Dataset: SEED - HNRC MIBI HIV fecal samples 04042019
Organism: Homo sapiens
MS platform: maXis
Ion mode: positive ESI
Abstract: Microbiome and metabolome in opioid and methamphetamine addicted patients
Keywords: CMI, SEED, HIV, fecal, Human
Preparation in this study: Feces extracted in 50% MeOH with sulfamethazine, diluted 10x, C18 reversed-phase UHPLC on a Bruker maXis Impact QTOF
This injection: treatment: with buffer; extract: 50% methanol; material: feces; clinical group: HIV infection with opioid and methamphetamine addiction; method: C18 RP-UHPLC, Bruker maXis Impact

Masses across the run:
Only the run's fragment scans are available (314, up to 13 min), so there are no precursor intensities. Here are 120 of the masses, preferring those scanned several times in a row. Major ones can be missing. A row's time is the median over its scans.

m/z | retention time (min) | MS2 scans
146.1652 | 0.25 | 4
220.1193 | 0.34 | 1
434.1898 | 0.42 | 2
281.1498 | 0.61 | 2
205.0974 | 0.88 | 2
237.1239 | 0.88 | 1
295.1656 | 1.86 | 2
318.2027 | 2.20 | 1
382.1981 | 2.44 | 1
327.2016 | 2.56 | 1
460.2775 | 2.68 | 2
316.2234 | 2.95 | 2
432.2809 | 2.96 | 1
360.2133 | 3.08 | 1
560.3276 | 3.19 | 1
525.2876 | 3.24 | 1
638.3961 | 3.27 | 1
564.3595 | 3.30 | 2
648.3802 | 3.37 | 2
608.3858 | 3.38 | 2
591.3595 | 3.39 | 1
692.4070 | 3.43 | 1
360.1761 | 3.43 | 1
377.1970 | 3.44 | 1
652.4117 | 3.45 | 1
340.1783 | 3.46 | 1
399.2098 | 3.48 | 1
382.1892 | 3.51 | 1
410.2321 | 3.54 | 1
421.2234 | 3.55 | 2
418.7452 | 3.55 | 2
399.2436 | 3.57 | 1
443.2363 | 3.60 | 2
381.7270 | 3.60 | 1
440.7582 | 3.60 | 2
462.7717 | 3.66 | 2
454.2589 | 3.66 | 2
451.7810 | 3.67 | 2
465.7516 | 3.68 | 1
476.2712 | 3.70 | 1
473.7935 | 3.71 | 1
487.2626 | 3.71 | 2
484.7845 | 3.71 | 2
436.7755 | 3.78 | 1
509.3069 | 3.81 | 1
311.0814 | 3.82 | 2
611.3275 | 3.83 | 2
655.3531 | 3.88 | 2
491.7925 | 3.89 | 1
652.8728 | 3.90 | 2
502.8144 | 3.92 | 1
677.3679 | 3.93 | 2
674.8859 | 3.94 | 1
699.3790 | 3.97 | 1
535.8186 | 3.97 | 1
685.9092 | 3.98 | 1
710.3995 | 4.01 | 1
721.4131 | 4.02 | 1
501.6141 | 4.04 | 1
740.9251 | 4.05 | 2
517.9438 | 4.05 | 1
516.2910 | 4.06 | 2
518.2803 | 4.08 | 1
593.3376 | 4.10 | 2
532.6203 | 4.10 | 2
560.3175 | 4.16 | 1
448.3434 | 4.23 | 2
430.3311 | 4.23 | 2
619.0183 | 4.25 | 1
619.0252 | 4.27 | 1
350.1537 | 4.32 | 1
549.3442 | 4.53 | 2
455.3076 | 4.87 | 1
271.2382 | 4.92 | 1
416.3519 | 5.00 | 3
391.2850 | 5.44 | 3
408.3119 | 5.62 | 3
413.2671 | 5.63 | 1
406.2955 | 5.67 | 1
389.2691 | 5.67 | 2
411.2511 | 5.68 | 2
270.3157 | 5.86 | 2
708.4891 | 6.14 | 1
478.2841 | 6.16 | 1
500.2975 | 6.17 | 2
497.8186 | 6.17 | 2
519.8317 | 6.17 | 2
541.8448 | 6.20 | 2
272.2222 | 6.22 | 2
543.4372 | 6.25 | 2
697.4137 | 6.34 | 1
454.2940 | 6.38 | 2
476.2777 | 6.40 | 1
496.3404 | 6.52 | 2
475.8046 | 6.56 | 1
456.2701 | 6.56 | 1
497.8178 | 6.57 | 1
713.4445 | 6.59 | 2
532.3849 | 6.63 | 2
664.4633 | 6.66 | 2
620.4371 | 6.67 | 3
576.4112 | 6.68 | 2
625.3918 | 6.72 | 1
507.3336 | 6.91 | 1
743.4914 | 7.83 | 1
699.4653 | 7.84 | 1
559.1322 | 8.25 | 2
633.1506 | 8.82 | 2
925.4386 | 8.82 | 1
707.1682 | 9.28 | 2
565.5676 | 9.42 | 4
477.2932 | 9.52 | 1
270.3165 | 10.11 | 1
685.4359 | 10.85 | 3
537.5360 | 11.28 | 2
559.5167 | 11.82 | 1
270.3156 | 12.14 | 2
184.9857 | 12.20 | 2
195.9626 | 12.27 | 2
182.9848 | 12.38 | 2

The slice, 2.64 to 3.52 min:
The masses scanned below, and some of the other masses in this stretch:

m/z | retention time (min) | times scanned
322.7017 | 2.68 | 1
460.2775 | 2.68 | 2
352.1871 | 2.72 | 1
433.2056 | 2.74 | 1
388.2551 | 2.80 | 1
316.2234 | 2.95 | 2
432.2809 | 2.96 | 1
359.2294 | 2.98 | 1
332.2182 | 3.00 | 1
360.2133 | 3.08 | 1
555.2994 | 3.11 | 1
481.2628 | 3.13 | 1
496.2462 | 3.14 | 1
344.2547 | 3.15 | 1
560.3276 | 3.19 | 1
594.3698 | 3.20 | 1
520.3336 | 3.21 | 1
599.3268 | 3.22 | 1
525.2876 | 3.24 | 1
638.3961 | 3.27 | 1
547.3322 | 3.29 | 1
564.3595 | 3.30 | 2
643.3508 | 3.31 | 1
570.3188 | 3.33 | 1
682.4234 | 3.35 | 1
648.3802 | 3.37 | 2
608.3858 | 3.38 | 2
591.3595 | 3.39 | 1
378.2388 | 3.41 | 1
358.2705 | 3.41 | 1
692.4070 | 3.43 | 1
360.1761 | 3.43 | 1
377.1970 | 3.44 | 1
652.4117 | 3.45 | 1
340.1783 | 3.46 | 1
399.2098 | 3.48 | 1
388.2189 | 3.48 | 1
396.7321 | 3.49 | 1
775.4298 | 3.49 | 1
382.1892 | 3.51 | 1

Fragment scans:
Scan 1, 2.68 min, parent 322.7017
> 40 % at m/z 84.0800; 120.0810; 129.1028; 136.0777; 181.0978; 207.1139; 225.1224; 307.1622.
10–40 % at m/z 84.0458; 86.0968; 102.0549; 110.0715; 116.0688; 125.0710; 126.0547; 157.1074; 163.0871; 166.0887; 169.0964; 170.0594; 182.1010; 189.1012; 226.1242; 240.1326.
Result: By mass alone: 120.0810 C8H10N+, 102.0549 C4H8NO2+, 86.0968 C5H12N+, 84.0800 C5H10N+. Possible markers: 120.0810 (phenylalanine immonium), 86.0968 (leucine or isoleucine immonium), 84.0800 (lysine or pipecolate immonium).

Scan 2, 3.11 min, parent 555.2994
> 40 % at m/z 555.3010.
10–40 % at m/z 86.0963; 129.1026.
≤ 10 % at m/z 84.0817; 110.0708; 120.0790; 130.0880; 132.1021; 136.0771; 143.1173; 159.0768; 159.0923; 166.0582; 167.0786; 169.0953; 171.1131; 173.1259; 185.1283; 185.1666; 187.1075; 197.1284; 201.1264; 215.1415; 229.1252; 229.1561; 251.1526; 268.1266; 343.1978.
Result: By mass alone: 132.1021 C6H14NO2+, 110.0708 C5H8N3+, 86.0963 C5H12N+. Possible markers: 110.0708 (histidine immonium), 86.0963 (leucine or isoleucine immonium).

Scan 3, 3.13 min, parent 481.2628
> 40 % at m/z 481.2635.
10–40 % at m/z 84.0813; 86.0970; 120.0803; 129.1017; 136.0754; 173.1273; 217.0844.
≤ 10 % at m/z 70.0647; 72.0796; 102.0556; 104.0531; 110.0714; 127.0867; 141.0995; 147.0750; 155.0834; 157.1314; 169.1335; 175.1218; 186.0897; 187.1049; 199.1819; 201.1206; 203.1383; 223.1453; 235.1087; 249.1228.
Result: By mass alone: 169.1335 C9H17N2O+, 136.0754 C8H10NO+, 127.0867 C6H11N2O+, 120.0803 C8H10N+, 86.0970 C5H12N+, 84.0813 C5H10N+, 70.0647 C4H8N+. Possible markers: 136.0754 (tyrosine immonium), 120.0803 (phenylalanine immonium), 86.0970 (leucine or isoleucine immonium).

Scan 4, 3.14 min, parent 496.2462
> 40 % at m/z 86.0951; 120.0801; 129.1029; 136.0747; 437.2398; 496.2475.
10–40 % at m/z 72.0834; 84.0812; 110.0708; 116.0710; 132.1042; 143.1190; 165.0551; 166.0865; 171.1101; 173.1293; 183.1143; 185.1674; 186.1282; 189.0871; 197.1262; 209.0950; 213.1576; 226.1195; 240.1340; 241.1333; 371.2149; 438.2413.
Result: C27H34N3O6+; most likely C27H33N3O6 as [M+H]+. No structure assigned. A better scan would help confirm this.
Annotated peaks:
  496.2475 = C27H34N3O6+ precursor
  241.1333 = C15H17N2O+
  240.1340 = C11H18N3O3+
  226.1195 = C12H18O4+•
  209.0950 = C15H13O+
  189.0871 = C7H13N2O4+
  186.1282 = C13H16N+
  166.0865 = C9H12NO2+
  165.0551 = C9H9O3+
  136.0747 = C8H10NO+
  120.0801 = C8H10N+
  116.0710 = C5H10NO2+
  110.0708 = C5H8N3+
  84.0812 = C5H10N+

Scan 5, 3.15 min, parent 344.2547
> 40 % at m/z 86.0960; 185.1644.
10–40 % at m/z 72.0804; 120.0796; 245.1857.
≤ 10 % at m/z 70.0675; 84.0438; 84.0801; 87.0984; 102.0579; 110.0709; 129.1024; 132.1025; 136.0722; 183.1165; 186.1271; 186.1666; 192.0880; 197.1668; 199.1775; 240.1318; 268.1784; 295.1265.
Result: C17H34N3O4+; most likely C17H33N3O4 as [M+H]+. No structure assigned. Class: Polypeptides.
Annotated peaks:
  245.1857 = C12H25N2O3+ (C5H9NO lost)
  186.1271 = C13H16N+
  185.1644 = C10H21N2O+ (C7H13NO3 lost)
  183.1165 = C14H15+
  132.1025 = C6H14NO2+
  120.0796 = C8H10N+
  110.0709 = C5H8N3+
  86.0960 = C5H12N+
  84.0801 = C5H10N+
  84.0438 = C4H6NO+
  72.0804 = C4H10N+
Chance of each structure for C17H33N3O4 [M+H]+:
  0.06 Val-Ile-Ile, CCC(C)C(NC(=O)C(NC(=O)C(N)C(C)C)C(C)CC)C(=O)O
  0.04 Val-Ile-Leu, CCC(C)C(NC(=O)C(N)C(C)C)C(=O)NC(CC(C)C)C(=O)O
  0.03 Val-Leu-Ile, CCC(C)C(NC(=O)C(CC(C)C)NC(=O)C(N)C(C)C)C(=O)O
  0.87 something else

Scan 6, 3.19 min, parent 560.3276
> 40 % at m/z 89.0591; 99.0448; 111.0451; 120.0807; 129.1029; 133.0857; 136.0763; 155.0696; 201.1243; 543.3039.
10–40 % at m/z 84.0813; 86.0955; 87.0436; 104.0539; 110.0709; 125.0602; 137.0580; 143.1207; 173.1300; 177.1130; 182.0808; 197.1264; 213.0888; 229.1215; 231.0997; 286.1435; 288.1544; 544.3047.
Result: Ion formula C24H50NO13+; adduct and structure open. A better scan would help confirm this.

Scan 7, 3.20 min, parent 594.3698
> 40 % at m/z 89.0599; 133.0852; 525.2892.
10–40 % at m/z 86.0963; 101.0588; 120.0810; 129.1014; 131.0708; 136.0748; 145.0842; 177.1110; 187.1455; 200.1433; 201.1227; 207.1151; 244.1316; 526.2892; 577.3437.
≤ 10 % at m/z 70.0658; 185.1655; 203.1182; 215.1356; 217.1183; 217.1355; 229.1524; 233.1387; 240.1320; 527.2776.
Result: Ion formula C25H56NO14+; adduct and structure open. A better scan would help confirm this.
Annotated peaks:
  577.3437 = C25H53O14+ (NH3 lost)
  233.1387 = C11H21O5+
  200.1433 = C14H18N+
  131.0708 = C6H11O3+
  101.0588 = C5H9O2+
  89.0599 = C4H9O2+

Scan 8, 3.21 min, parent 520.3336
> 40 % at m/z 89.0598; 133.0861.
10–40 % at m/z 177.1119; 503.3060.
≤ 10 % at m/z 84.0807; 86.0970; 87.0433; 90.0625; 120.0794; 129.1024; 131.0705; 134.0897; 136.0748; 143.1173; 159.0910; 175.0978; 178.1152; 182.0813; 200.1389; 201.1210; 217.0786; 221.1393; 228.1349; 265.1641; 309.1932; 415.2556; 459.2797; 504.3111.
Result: [M+NH4]+ of C22H46O12. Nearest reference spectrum undecaethylene glycol, OCCOCCOCCOCCOCCOCCOCCOCCOCCOCCOCCO; the fit is partial, so an isomer is as likely. Class: Organooxygen compounds.
Annotated peaks:
  503.3060 = C22H47O12+ (NH3 lost)
  131.0705 = C6H11O3+
  89.0598 = C4H9O2+
  87.0433 = C4H7O2+

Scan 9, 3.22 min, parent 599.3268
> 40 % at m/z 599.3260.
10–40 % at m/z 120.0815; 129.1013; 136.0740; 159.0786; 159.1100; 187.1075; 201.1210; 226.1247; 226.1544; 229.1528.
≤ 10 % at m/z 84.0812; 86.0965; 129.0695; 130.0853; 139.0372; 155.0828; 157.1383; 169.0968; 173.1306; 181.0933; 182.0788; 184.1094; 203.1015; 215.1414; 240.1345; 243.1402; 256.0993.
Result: By mass alone: 169.0968 C8H13N2O2+, 129.0695 C10H9+, 86.0965 C5H12N+, 84.0812 C5H10N+. Possible markers: 86.0965 (leucine or isoleucine immonium), 84.0812 (lysine or pipecolate immonium).

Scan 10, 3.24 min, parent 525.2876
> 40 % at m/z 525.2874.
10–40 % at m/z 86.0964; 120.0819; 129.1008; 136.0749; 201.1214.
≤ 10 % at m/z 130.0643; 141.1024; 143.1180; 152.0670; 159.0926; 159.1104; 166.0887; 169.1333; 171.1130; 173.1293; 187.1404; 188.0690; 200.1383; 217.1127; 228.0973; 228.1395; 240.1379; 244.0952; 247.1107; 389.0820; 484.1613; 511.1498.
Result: Comes out with scan 8, and together they fit one molecule, C22H46O12, as [M+NH4]+ there and [M+Na]+ here. Going by this scan only: By mass alone: 169.1333 C9H17N2O+, 143.1180 C7H15N2O+, 141.1024 C7H13N2O+, 130.0643 C9H8N+, 86.0964 C5H12N+. Possible markers: 130.0643 (indole methylene), 86.0964 (leucine or isoleucine immonium).

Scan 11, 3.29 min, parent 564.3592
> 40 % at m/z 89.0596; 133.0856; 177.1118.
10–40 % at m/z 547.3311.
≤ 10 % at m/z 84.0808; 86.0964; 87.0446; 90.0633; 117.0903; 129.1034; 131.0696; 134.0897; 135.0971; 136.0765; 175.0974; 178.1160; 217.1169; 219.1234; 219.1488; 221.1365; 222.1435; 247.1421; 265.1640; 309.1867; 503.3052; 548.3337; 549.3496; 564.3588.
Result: [M+NH4]+ of dodecaethylene glycol (C24H50O13); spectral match. OCCOCCOCCOCCOCCOCCOCCOCCOCCOCCOCCOCCO. Class: Organic oxygen compounds > Organooxygen compounds.
Annotated peaks:
  564.3588 = C24H54NO13+ precursor
  547.3311 = C24H51O13+ (NH3 lost)
  503.3052 = C22H47O12+ from *OCCOCCOCCOCCOCCOCCOCCOCCOCCOCCOCCO
  265.1640 = C12H25O6+ from *CCOCCOCCOCCOCCOCCO
  131.0696 = C6H11O3+
  117.0903 = C6H13O2+
  89.0596 = C4H9O2+ from *CCOCCO
  87.0446 = C4H7O2+

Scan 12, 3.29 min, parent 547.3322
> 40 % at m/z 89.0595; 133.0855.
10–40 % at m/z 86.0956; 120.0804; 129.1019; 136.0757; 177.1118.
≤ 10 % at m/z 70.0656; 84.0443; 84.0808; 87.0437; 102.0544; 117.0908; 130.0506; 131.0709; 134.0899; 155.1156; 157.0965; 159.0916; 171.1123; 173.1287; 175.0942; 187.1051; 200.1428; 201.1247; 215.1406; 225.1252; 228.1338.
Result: Appears at about the same time as scan 11, and the two masses fit one molecule, C24H50O13, as [M+NH4]+ there and [M+H]+ here. Without that clue: By mass alone: 136.0757 C8H10NO+, 120.0804 C8H10N+, 102.0544 C4H8NO2+, 89.0595 C4H9O2+, 86.0956 C5H12N+, 84.0808 C5H10N+, 70.0656 C4H8N+. Possible markers: 120.0804 (phenylalanine immonium), 89.0595 (polyethylene glycol unit).

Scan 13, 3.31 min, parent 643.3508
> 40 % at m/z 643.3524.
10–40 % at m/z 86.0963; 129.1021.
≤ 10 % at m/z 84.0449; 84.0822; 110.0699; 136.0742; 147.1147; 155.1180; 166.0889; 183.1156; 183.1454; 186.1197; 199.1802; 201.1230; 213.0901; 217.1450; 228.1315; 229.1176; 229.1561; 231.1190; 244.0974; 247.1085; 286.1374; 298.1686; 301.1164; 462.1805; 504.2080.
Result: By mass alone: 155.1180 C8H15N2O+, 86.0963 C5H12N+, 84.0449 C4H6NO+. Possible markers: 86.0963 (leucine or isoleucine immonium), 84.0449 (glutamate or glutamine fragment).

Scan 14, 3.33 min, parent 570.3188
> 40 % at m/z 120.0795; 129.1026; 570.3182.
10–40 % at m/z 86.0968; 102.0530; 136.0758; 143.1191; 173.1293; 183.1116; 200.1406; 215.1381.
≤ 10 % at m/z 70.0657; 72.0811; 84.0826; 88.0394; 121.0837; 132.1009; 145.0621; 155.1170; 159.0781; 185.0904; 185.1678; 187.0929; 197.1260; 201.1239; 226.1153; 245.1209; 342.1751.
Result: By mass alone: 136.0758 C8H10NO+, 88.0394 C3H6NO2+, 86.0968 C5H12N+, 72.0811 C4H10N+, 70.0657 C4H8N+. Possible markers: 136.0758 (tyrosine immonium), 86.0968 (leucine or isoleucine immonium).

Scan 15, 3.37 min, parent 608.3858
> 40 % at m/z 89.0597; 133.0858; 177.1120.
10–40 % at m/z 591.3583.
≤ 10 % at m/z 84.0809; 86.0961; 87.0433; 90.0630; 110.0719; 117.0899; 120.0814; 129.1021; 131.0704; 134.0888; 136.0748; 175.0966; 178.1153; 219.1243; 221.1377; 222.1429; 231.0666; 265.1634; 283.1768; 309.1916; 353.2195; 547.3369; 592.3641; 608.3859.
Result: Tentative: HO-PEG13-OH (C26H54O14, [M+NH4]+), OCCOCCOCCOCCOCCOCCOCCOCCOCCOCCOCCOCCOCCO, or a close isomer.
Annotated peaks:
  608.3859 = C26H58NO14+ precursor
  309.1916 = C14H29O7+
  265.1634 = C12H25O6+
  221.1377 = C10H21O5+
  117.0899 = C6H13O2+
  89.0597 = C4H9O2+
  87.0433 = C4H7O2+

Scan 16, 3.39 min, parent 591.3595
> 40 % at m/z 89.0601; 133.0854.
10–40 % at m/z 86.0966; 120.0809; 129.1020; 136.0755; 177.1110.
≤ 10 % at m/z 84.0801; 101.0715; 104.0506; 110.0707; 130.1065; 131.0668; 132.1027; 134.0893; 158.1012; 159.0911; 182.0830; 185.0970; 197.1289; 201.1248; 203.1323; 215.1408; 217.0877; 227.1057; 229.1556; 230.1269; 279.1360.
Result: Appears at about the same time as scan 15, and together they fit one molecule, C26H54O14, as [M+NH4]+ there and [M+H]+ here. Going by this scan only: By mass alone: 159.0911 C10H11N2+, 136.0755 C8H10NO+, 120.0809 C8H10N+, 89.0601 C4H9O2+, 86.0966 C5H12N+. Possible markers: 136.0755 (tyrosine immonium), 89.0601 (polyethylene glycol unit).

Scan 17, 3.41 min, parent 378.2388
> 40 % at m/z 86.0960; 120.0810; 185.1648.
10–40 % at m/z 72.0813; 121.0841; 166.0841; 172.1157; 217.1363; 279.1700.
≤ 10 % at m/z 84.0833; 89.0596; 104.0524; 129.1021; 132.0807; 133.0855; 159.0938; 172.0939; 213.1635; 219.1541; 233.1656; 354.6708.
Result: C20H32N3O4+; most likely C20H31N3O4 as [M+H]+. No structure assigned. Class: Polypeptides.
Annotated peaks:
  279.1700 = C15H23N2O3+ (C5H9NO lost)
  213.1635 = C16H21+ (C4H11N3O4 lost)
  185.1648 = C10H21N2O+ (C10H11NO3 lost)
  132.0807 = C9H10N+
  120.0810 = C8H10N+
  86.0960 = C5H12N+
  72.0813 = C4H10N+
Chance of each structure for C20H31N3O4 [M+H]+:
  0.19 Val-Leu-Phe, CC(C)CC(NC(=O)C(N)C(C)C)C(=O)NC(Cc1ccccc1)C(=O)O
  0.08 Val-Ile-Phe, CCC(C)C(NC(=O)C(N)C(C)C)C(=O)NC(Cc1ccccc1)C(=O)O
  0.73 something else

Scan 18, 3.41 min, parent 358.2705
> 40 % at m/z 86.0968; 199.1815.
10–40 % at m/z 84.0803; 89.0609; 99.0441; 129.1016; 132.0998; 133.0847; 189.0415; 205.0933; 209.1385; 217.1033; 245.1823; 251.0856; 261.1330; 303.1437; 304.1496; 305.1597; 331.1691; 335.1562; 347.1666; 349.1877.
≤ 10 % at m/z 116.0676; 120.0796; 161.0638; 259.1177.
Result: C18H36N3O4+; most likely C18H35N3O4 as [M+H]+. No structure assigned.

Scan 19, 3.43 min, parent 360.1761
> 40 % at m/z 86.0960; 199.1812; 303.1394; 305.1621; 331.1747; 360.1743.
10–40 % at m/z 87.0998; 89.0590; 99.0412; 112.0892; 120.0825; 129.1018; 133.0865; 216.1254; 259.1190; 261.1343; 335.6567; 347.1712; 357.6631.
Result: By mass alone: 89.0590 C4H9O2+, 86.0960 C5H12N+. Possible markers: 89.0590 (polyethylene glycol unit), 86.0960 (leucine or isoleucine immonium).

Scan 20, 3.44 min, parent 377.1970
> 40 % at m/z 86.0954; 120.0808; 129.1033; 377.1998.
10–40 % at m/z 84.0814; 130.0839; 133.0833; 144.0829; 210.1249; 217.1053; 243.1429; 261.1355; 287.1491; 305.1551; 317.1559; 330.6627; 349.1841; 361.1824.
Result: By mass alone: 120.0808 C8H10N+, 84.0814 C5H10N+. Possible markers: 120.0808 (phenylalanine immonium), 84.0814 (lysine or pipecolate immonium).

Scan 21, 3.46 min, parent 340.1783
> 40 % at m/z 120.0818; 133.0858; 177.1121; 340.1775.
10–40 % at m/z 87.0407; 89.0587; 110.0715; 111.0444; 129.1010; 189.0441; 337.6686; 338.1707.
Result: Tentative composition C14H30NO6S+. A better scan would help confirm this.
Annotated peaks:
  111.0444 = C6H7O2+
  89.0587 = C4H9O2+

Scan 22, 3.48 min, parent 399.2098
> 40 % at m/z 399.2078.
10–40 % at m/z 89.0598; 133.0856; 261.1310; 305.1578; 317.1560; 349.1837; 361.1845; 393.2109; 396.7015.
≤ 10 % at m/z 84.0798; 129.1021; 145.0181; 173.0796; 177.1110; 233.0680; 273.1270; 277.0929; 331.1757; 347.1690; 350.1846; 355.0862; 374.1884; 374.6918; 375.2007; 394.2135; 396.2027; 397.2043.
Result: By mass alone: 89.0598 C4H9O2+. Possible markers: 89.0598 (polyethylene glycol unit).

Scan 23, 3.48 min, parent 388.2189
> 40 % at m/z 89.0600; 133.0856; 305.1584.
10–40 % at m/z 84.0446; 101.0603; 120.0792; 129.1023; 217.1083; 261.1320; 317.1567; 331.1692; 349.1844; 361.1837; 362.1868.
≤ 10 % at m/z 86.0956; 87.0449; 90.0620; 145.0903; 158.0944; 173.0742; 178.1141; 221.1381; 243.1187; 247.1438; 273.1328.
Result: Tentative composition C15H34NO10+. This spectrum alone may not be enough to confirm it.
Annotated peaks:
  305.1584 = C14H25O7+
  273.1328 = C13H21O6+
  261.1320 = C12H21O6+
  221.1381 = C10H21O5+ (C5H13NO5 lost)
  101.0603 = C5H9O2+
  89.0600 = C4H9O2+
  87.0449 = C4H7O2+

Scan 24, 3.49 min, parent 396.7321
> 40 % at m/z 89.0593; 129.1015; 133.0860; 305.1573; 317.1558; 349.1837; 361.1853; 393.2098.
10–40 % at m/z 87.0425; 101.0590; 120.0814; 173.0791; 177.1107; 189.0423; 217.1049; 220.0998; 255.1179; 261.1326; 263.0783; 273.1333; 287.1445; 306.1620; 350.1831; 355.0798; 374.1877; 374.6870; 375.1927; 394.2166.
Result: By mass alone: 89.0593 C4H9O2+. Possible markers: 89.0593 (polyethylene glycol unit).

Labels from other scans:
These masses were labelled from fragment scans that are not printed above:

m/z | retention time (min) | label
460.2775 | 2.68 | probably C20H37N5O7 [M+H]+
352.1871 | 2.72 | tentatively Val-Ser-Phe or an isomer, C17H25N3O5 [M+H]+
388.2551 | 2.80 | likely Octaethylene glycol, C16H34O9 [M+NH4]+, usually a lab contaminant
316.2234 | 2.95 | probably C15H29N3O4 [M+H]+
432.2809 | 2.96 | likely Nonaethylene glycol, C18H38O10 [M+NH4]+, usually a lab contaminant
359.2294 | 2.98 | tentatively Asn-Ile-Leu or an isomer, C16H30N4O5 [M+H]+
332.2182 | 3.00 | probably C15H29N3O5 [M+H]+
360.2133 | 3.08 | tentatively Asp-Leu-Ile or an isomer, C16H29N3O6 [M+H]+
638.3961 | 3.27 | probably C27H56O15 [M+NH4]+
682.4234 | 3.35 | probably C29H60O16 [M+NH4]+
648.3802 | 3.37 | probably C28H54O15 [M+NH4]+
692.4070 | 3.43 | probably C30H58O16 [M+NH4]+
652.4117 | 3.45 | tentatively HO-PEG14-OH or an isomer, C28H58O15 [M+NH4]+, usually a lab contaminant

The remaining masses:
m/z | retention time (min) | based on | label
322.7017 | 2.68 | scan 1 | unknown
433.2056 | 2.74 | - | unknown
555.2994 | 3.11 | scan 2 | unknown
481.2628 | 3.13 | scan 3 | unknown
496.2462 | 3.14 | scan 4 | probably C27H33N3O6 [M+H]+
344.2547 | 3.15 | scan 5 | probably C17H33N3O4 [M+H]+
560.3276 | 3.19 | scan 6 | probably C24H50NO13+
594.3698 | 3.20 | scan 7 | probably C25H56NO14+
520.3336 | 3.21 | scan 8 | tentatively undecaethylene glycol or an isomer, C22H46O12 [M+NH4]+, usually a lab contaminant
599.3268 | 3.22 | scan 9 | unknown
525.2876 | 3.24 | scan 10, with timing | probably [M+Na]+ of the molecule that gives 520.3336 (tentatively undecaethylene glycol or an isomer), usually a lab contaminant
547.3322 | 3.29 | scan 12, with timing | probably [M+H]+ of the molecule that gives 564.3595 (putatively dodecaethylene glycol), usually a lab contaminant
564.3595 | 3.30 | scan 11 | putatively dodecaethylene glycol, C24H50O13 [M+NH4]+, usually a lab contaminant
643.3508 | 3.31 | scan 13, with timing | probably [M+Na]+ of the molecule that gives 638.3961 (C27H56O15)
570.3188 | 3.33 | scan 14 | unknown
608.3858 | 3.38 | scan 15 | tentatively HO-PEG13-OH or an isomer, C26H54O14 [M+NH4]+, usually a lab contaminant
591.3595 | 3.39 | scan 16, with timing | probably [M+H]+ of the molecule that gives 608.3858 (tentatively HO-PEG13-OH or an isomer), usually a lab contaminant
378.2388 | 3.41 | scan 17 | probably C20H31N3O4 [M+H]+
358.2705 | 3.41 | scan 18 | probably C18H35N3O4 [M+H]+
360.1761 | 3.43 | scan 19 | unknown
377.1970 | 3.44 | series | probably an ethoxylated polymer, one of a series 44.026 Da apart in neutral mass
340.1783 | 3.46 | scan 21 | tentatively C14H30NO6S+
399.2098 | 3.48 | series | probably an ethoxylated polymer, one of a series 44.026 Da apart in neutral mass
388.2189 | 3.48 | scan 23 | tentatively C15H34NO10+
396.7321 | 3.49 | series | probably an ethoxylated polymer, one of a series 44.026 Da apart in neutral mass
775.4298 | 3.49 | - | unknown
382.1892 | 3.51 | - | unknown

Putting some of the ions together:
- At 3.21 min, 2 masses probably come from one molecule, tentatively undecaethylene glycol or an isomer (C22H46O12), usually a lab contaminant: 520.3336 [M+NH4]+ and 525.2876 [M+Na]+.
- At 3.27 min, 2 masses probably come from one molecule, C27H56O15: 638.3961 [M+NH4]+ and 643.3508 [M+Na]+.
- At 3.30 min, 2 masses probably come from one molecule, putatively dodecaethylene glycol (C24H50O13), usually a lab contaminant: 564.3595 [M+NH4]+ and 547.3322 [M+H]+.
- At 3.38 min, 2 masses probably come from one molecule, tentatively HO-PEG13-OH or an isomer (C26H54O14), usually a lab contaminant: 608.3858 [M+NH4]+ and 591.3595 [M+H]+.